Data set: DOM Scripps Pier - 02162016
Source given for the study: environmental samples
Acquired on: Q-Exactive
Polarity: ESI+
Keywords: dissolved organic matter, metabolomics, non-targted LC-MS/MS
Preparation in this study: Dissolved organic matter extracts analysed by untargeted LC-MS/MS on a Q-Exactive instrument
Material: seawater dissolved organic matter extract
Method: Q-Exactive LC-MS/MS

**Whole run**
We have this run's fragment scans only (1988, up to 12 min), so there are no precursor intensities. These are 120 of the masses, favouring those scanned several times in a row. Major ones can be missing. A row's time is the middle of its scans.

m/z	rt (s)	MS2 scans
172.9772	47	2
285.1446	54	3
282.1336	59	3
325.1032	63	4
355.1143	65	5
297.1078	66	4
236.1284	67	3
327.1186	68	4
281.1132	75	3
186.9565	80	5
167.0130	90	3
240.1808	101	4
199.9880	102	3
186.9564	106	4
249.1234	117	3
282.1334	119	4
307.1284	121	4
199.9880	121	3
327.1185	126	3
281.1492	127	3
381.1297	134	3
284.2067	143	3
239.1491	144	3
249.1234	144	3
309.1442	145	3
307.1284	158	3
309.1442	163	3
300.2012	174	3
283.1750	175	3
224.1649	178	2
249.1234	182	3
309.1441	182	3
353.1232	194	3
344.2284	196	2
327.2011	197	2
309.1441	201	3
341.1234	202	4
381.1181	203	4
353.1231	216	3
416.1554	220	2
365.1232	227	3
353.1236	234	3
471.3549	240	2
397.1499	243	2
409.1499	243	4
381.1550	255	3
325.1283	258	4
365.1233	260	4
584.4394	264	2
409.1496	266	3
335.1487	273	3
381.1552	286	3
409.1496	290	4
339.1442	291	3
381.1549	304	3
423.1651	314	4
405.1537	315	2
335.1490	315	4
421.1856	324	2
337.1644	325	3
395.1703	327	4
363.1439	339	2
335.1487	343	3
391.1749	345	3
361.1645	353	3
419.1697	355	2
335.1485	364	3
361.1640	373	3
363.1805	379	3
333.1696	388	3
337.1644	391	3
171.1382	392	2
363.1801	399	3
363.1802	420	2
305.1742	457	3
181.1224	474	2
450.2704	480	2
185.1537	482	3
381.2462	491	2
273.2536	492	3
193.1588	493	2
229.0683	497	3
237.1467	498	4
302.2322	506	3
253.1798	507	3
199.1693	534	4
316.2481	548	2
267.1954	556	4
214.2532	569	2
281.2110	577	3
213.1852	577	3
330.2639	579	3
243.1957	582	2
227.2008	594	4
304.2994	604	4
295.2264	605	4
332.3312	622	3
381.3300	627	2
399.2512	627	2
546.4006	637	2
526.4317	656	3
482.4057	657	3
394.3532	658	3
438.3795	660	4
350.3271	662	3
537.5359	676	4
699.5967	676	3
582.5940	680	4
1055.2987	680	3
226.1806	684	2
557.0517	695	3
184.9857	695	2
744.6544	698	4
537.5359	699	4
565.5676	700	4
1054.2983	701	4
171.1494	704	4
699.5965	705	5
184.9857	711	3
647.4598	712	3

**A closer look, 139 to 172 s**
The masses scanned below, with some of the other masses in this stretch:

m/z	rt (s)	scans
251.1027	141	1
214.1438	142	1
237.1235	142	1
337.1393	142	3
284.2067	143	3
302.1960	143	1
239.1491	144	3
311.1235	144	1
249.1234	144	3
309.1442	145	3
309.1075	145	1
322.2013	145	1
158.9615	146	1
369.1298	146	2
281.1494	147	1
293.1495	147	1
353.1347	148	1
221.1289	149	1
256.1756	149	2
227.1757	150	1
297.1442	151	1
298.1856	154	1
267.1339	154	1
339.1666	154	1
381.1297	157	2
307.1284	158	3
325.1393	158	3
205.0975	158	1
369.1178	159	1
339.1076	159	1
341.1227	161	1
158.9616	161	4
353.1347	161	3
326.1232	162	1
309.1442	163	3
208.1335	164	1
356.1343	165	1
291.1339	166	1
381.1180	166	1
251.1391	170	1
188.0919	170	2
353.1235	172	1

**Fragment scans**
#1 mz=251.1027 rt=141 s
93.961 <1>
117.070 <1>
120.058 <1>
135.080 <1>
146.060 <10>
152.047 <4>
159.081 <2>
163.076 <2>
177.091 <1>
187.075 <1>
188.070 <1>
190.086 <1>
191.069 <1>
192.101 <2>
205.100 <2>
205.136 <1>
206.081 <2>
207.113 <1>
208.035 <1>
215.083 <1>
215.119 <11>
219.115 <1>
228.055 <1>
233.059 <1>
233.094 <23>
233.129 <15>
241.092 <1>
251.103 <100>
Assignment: Composition C12H15N2O4+; not identified further.

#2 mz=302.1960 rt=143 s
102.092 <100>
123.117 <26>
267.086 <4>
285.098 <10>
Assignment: By mass alone: 123.117 C9H15+, 102.092 C5H12NO+. Tentative formulas, best first: C15H28NO5+ 0.49. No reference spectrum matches.

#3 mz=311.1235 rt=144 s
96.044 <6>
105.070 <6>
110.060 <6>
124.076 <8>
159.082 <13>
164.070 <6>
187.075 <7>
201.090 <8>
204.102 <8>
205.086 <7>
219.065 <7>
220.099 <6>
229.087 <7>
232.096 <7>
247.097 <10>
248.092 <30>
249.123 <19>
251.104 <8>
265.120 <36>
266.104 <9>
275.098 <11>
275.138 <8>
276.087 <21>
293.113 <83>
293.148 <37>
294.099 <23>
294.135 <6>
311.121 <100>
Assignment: Losses from the precursor: H2O to 293.113, H2O + NH3 to 276.087. By mass alone: 110.060 C6H8NO+, 105.070 C8H9+, 96.044 C5H6NO+. Formula: undetermined. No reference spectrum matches.

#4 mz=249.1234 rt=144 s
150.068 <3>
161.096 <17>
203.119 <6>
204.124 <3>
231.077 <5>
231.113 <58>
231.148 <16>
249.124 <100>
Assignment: Composition C13H17N2O3+; not identified further. A better scan would help confirm this. Estimated probability 0.98.
Peak formulas, by exact mass: 161.096: C11H13O+ (C2H4N2O2 lost) | 203.119: C12H15N2O+ (CH2O2 lost) | 231.113: C13H15N2O2+ (H2O lost) | 249.124: C13H17N2O3+ precursor

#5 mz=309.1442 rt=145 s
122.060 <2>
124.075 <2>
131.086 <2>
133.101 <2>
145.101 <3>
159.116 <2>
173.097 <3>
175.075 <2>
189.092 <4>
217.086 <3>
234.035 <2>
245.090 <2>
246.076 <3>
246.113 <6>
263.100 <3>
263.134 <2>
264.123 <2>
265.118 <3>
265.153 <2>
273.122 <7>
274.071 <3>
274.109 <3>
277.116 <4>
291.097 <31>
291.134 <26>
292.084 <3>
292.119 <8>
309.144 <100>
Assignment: Composition C15H21N2O5+; not identified further.

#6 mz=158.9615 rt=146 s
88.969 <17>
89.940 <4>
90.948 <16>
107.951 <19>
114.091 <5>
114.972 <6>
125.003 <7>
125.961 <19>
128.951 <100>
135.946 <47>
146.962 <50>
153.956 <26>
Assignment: Reads as salt cluster ion. Estimated probability 0.80.

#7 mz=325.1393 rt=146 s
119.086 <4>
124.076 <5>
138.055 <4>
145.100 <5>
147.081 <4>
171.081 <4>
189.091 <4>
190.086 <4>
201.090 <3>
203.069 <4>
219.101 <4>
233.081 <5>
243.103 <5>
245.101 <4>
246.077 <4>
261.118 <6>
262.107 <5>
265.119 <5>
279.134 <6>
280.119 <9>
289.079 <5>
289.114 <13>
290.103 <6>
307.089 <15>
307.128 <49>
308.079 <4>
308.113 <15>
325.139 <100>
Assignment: Composition C15H21N2O6+; not identified further.

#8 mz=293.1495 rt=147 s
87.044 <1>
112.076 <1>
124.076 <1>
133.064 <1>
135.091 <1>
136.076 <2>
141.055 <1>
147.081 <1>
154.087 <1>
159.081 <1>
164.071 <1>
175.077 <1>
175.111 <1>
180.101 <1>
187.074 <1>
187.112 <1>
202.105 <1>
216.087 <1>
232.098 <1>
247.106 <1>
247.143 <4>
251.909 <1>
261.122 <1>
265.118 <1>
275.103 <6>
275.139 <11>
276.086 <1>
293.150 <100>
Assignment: Likely formula C15H20N2O4 ([M+H]+, ion C15H21N2O4+). Estimated probability 0.72.
Peak formulas, by exact mass: 87.044: C4H7O2+ | 112.076: C6H10NO+ (C9H11NO3 lost) | 124.076: C7H10NO+ (C8H11NO3 lost) | 133.064: C9H9O+ (C6H12N2O3 lost) | 135.091: C8H11N2+ (C7H10O4 lost) | 136.076: C8H10NO+ (C7H11NO3 lost) | 141.055: C7H9O3+ (C8H12N2O lost) | 147.081: C10H11O+ (C5H10N2O3 lost) | 154.087: C8H12NO2+ (C7H9NO2 lost) | 159.081: C11H11O+ (C4H10N2O3 lost) | 164.071: C9H10NO2+ (C6H11NO2 lost) | 175.077: C11H11O2+ (C4H10N2O2 lost) | 175.111: C12H15O+ (C3H6N2O3 lost) | 187.112: C13H15O+ (C2H6N2O3 lost) | 232.098: C13H14NO3+ (C2H7NO lost) | 265.118: C13H17N2O4+ (C2H4 lost) | 275.139: C15H19N2O3+ (H2O lost) | 293.150: C15H21N2O4+ precursor

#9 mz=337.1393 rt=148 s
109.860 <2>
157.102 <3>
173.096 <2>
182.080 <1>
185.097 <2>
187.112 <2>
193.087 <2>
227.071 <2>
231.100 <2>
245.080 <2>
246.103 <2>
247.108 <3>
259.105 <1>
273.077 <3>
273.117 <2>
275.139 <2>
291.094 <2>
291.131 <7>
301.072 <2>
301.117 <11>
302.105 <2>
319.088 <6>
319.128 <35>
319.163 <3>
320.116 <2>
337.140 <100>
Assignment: Tentative composition C16H21N2O6+. Estimated probability 0.85.
Peak formulas, by exact mass: 157.102: C12H13+ (C4H8N2O6 lost) | 173.096: C12H13O+ (C4H8N2O5 lost) | 185.097: C13H13O+ (C3H8N2O5 lost) | 187.112: C13H15O+ (C3H6N2O5 lost) | 193.087: C11H13O3+ (C5H8N2O3 lost) | 227.071: C14H11O3+ | 247.108: C13H15N2O3+ (C3H6O3 lost) | 273.077: C15H13O5+ | 275.139: C15H19N2O3+ (CH2O3 lost) | 319.128: C16H19N2O5+ (H2O lost) | 337.140: C16H21N2O6+ precursor

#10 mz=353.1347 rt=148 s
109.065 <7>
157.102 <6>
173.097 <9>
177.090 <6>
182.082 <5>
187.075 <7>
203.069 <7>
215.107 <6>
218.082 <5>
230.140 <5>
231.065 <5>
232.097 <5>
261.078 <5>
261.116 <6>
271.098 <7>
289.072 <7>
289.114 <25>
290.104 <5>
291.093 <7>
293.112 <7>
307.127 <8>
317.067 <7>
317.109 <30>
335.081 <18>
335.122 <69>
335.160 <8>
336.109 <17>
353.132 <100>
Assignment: Losses from the precursor: NH3 to 336.109. By mass alone: 157.102 C12H13+, 109.065 C7H9O+. Formula: undetermined. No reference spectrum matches.

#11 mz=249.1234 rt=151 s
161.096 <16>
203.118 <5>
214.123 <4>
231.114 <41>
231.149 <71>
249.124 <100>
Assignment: Tentative composition C13H17N2O3+.

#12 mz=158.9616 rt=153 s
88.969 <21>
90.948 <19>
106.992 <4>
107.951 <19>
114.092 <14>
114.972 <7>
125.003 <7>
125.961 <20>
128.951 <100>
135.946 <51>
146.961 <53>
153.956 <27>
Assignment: Reads as salt cluster ion. Estimated probability 0.80.

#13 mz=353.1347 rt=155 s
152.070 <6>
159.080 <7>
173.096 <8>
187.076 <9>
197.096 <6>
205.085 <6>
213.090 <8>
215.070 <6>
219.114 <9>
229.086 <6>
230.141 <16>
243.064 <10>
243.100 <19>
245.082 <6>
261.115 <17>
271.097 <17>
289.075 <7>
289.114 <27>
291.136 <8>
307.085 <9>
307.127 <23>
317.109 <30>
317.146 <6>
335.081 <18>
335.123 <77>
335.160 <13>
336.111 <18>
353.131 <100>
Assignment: Formula: undetermined. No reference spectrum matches.

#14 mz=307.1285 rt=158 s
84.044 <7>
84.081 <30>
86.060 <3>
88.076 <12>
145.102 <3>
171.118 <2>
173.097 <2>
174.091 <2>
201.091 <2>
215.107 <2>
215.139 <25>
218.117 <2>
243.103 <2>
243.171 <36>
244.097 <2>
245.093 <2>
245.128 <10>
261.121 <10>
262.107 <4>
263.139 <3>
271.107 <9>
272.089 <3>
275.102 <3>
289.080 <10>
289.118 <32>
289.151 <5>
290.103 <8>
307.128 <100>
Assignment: Composition C15H19N2O5+; not identified further. Estimated probability 1.00.
Peak formulas, by exact mass: 84.044: C4H6NO+ | 84.081: C5H10N+ | 86.060: C4H8NO+ | 88.076: C4H10NO+ | 145.102: C11H13+ (C4H6N2O5 lost) | 171.118: C13H15+ (C2H4N2O5 lost) | 173.097: C12H13O+ (C3H6N2O4 lost) | 174.091: C11H12NO+ (C4H7NO4 lost) | 201.091: C13H13O2+ (C2H6N2O3 lost) | 215.107: C14H15O2+ (CH4N2O3 lost) | 218.117: C13H16NO2+ (C2H3NO3 lost) | 244.097: C14H14NO3+ (CH5NO2 lost) | 245.093: C13H13N2O3+ (C2H6O2 lost) | 245.128: C14H17N2O2+ (CH2O3 lost) | 262.107: C14H16NO4+ (CH3NO lost) | 263.139: C14H19N2O3+ (CO2 lost) | 275.102: C14H15N2O4+ (CH4O lost) | 289.118: C15H17N2O4+ (H2O lost) | 290.103: C15H16NO5+ (NH3 lost) | 307.128: C15H19N2O5+ precursor

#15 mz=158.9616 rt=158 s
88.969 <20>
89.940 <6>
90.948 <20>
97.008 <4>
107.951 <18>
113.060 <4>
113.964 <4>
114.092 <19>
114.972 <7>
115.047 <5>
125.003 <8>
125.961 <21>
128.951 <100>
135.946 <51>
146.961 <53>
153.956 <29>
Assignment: Reads as salt cluster ion. Estimated probability 0.80.

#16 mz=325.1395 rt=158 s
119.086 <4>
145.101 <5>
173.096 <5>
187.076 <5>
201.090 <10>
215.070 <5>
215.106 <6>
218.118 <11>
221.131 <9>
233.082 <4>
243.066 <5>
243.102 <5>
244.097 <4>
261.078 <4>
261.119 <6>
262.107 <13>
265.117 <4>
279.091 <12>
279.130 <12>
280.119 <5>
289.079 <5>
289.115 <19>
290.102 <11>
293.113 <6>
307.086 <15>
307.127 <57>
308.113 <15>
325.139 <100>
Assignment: Composition C15H21N2O6+; not identified further. A better scan would help confirm this.

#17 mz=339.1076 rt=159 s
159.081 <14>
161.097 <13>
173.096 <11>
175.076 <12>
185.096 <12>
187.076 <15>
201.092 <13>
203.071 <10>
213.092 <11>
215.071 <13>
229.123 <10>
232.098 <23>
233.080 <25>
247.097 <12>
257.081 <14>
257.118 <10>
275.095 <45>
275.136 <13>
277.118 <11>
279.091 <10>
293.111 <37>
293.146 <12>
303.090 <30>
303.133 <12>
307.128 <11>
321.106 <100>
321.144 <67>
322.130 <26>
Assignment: Formula: undetermined. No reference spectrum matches.

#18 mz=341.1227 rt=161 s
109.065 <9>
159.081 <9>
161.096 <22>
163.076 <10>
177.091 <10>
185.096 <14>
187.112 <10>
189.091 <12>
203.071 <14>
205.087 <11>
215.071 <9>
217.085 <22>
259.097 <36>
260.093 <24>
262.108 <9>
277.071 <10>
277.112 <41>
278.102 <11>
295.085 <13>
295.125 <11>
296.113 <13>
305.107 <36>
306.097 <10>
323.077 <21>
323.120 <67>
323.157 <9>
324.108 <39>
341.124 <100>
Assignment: Tentative composition C16H21O8+. A better scan would help confirm this.

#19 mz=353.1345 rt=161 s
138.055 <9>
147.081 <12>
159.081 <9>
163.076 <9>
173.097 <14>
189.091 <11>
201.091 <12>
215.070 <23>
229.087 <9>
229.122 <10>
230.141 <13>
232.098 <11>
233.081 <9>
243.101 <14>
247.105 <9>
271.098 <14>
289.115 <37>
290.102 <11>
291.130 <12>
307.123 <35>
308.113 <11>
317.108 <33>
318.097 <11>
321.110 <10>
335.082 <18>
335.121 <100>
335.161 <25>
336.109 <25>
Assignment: Losses from the precursor: NH3 to 336.109, H2O + NH3 to 318.097, CH3NO to 308.113. By mass alone: 138.055 C7H8NO2+. Formula: undetermined. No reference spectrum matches.

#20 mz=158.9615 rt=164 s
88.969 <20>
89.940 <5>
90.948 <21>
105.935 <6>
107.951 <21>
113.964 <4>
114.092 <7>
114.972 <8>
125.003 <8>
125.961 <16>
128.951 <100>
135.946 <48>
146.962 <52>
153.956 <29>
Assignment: Reads as salt cluster ion. Estimated probability 0.80.

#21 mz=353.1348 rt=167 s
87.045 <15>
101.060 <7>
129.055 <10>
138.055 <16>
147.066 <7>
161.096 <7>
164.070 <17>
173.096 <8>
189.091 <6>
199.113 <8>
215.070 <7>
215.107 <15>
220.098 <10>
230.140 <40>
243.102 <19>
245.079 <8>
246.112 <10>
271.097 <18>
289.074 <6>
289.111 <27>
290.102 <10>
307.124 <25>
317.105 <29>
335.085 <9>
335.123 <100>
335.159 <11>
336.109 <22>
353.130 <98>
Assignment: Losses from the precursor: NH3 to 336.109. By mass alone: 147.066 C6H11O4+, 138.055 C7H8NO2+, 129.055 C6H9O3+, 101.060 C5H9O2+, 87.045 C4H7O2+. Formula: undetermined. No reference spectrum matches.

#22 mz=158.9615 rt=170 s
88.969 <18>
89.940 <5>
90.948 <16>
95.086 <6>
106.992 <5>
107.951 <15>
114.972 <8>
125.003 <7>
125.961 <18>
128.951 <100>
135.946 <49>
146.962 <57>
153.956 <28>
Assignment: Reads as salt cluster ion. Estimated probability 0.80.

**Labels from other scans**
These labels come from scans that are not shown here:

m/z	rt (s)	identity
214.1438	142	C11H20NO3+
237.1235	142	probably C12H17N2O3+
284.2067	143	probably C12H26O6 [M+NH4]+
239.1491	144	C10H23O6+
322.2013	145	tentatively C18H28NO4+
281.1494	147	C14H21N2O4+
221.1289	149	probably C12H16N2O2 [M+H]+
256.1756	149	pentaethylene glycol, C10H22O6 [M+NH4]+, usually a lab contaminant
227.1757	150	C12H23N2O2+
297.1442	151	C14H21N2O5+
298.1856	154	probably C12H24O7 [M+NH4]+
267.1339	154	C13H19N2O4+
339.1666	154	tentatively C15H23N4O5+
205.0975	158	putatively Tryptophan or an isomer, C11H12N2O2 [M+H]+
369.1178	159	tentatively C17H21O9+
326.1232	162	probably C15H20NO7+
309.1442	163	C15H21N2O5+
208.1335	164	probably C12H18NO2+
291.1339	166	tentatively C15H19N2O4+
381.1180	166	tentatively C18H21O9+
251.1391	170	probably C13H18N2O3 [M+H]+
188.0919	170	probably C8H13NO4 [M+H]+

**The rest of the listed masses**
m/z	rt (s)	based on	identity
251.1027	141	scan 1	probably C12H15N2O4+
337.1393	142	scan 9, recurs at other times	tentatively C16H21N2O6+ (perhaps background, or a peak's tail)
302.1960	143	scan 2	unknown
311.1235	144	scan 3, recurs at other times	unknown (perhaps background, or a peak's tail)
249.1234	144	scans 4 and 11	probably C13H17N2O3+
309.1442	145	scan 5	probably C15H21N2O5+
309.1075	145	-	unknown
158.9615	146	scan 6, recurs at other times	probably a salt cluster ion (perhaps background, or a peak's tail)
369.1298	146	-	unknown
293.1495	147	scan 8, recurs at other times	probably C15H20N2O4 [M+H]+ (perhaps background, or a peak's tail)
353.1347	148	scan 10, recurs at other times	unknown (perhaps background, or a peak's tail)
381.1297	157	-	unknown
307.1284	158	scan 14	C15H19N2O5+
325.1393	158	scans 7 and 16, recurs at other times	probably C15H21N2O6+ (perhaps background, or a peak's tail)
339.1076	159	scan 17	unknown
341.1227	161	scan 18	tentatively C16H21O8+
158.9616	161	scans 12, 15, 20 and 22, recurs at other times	probably a salt cluster ion (perhaps background, or a peak's tail)
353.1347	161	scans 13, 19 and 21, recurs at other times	unknown (perhaps background, or a peak's tail)
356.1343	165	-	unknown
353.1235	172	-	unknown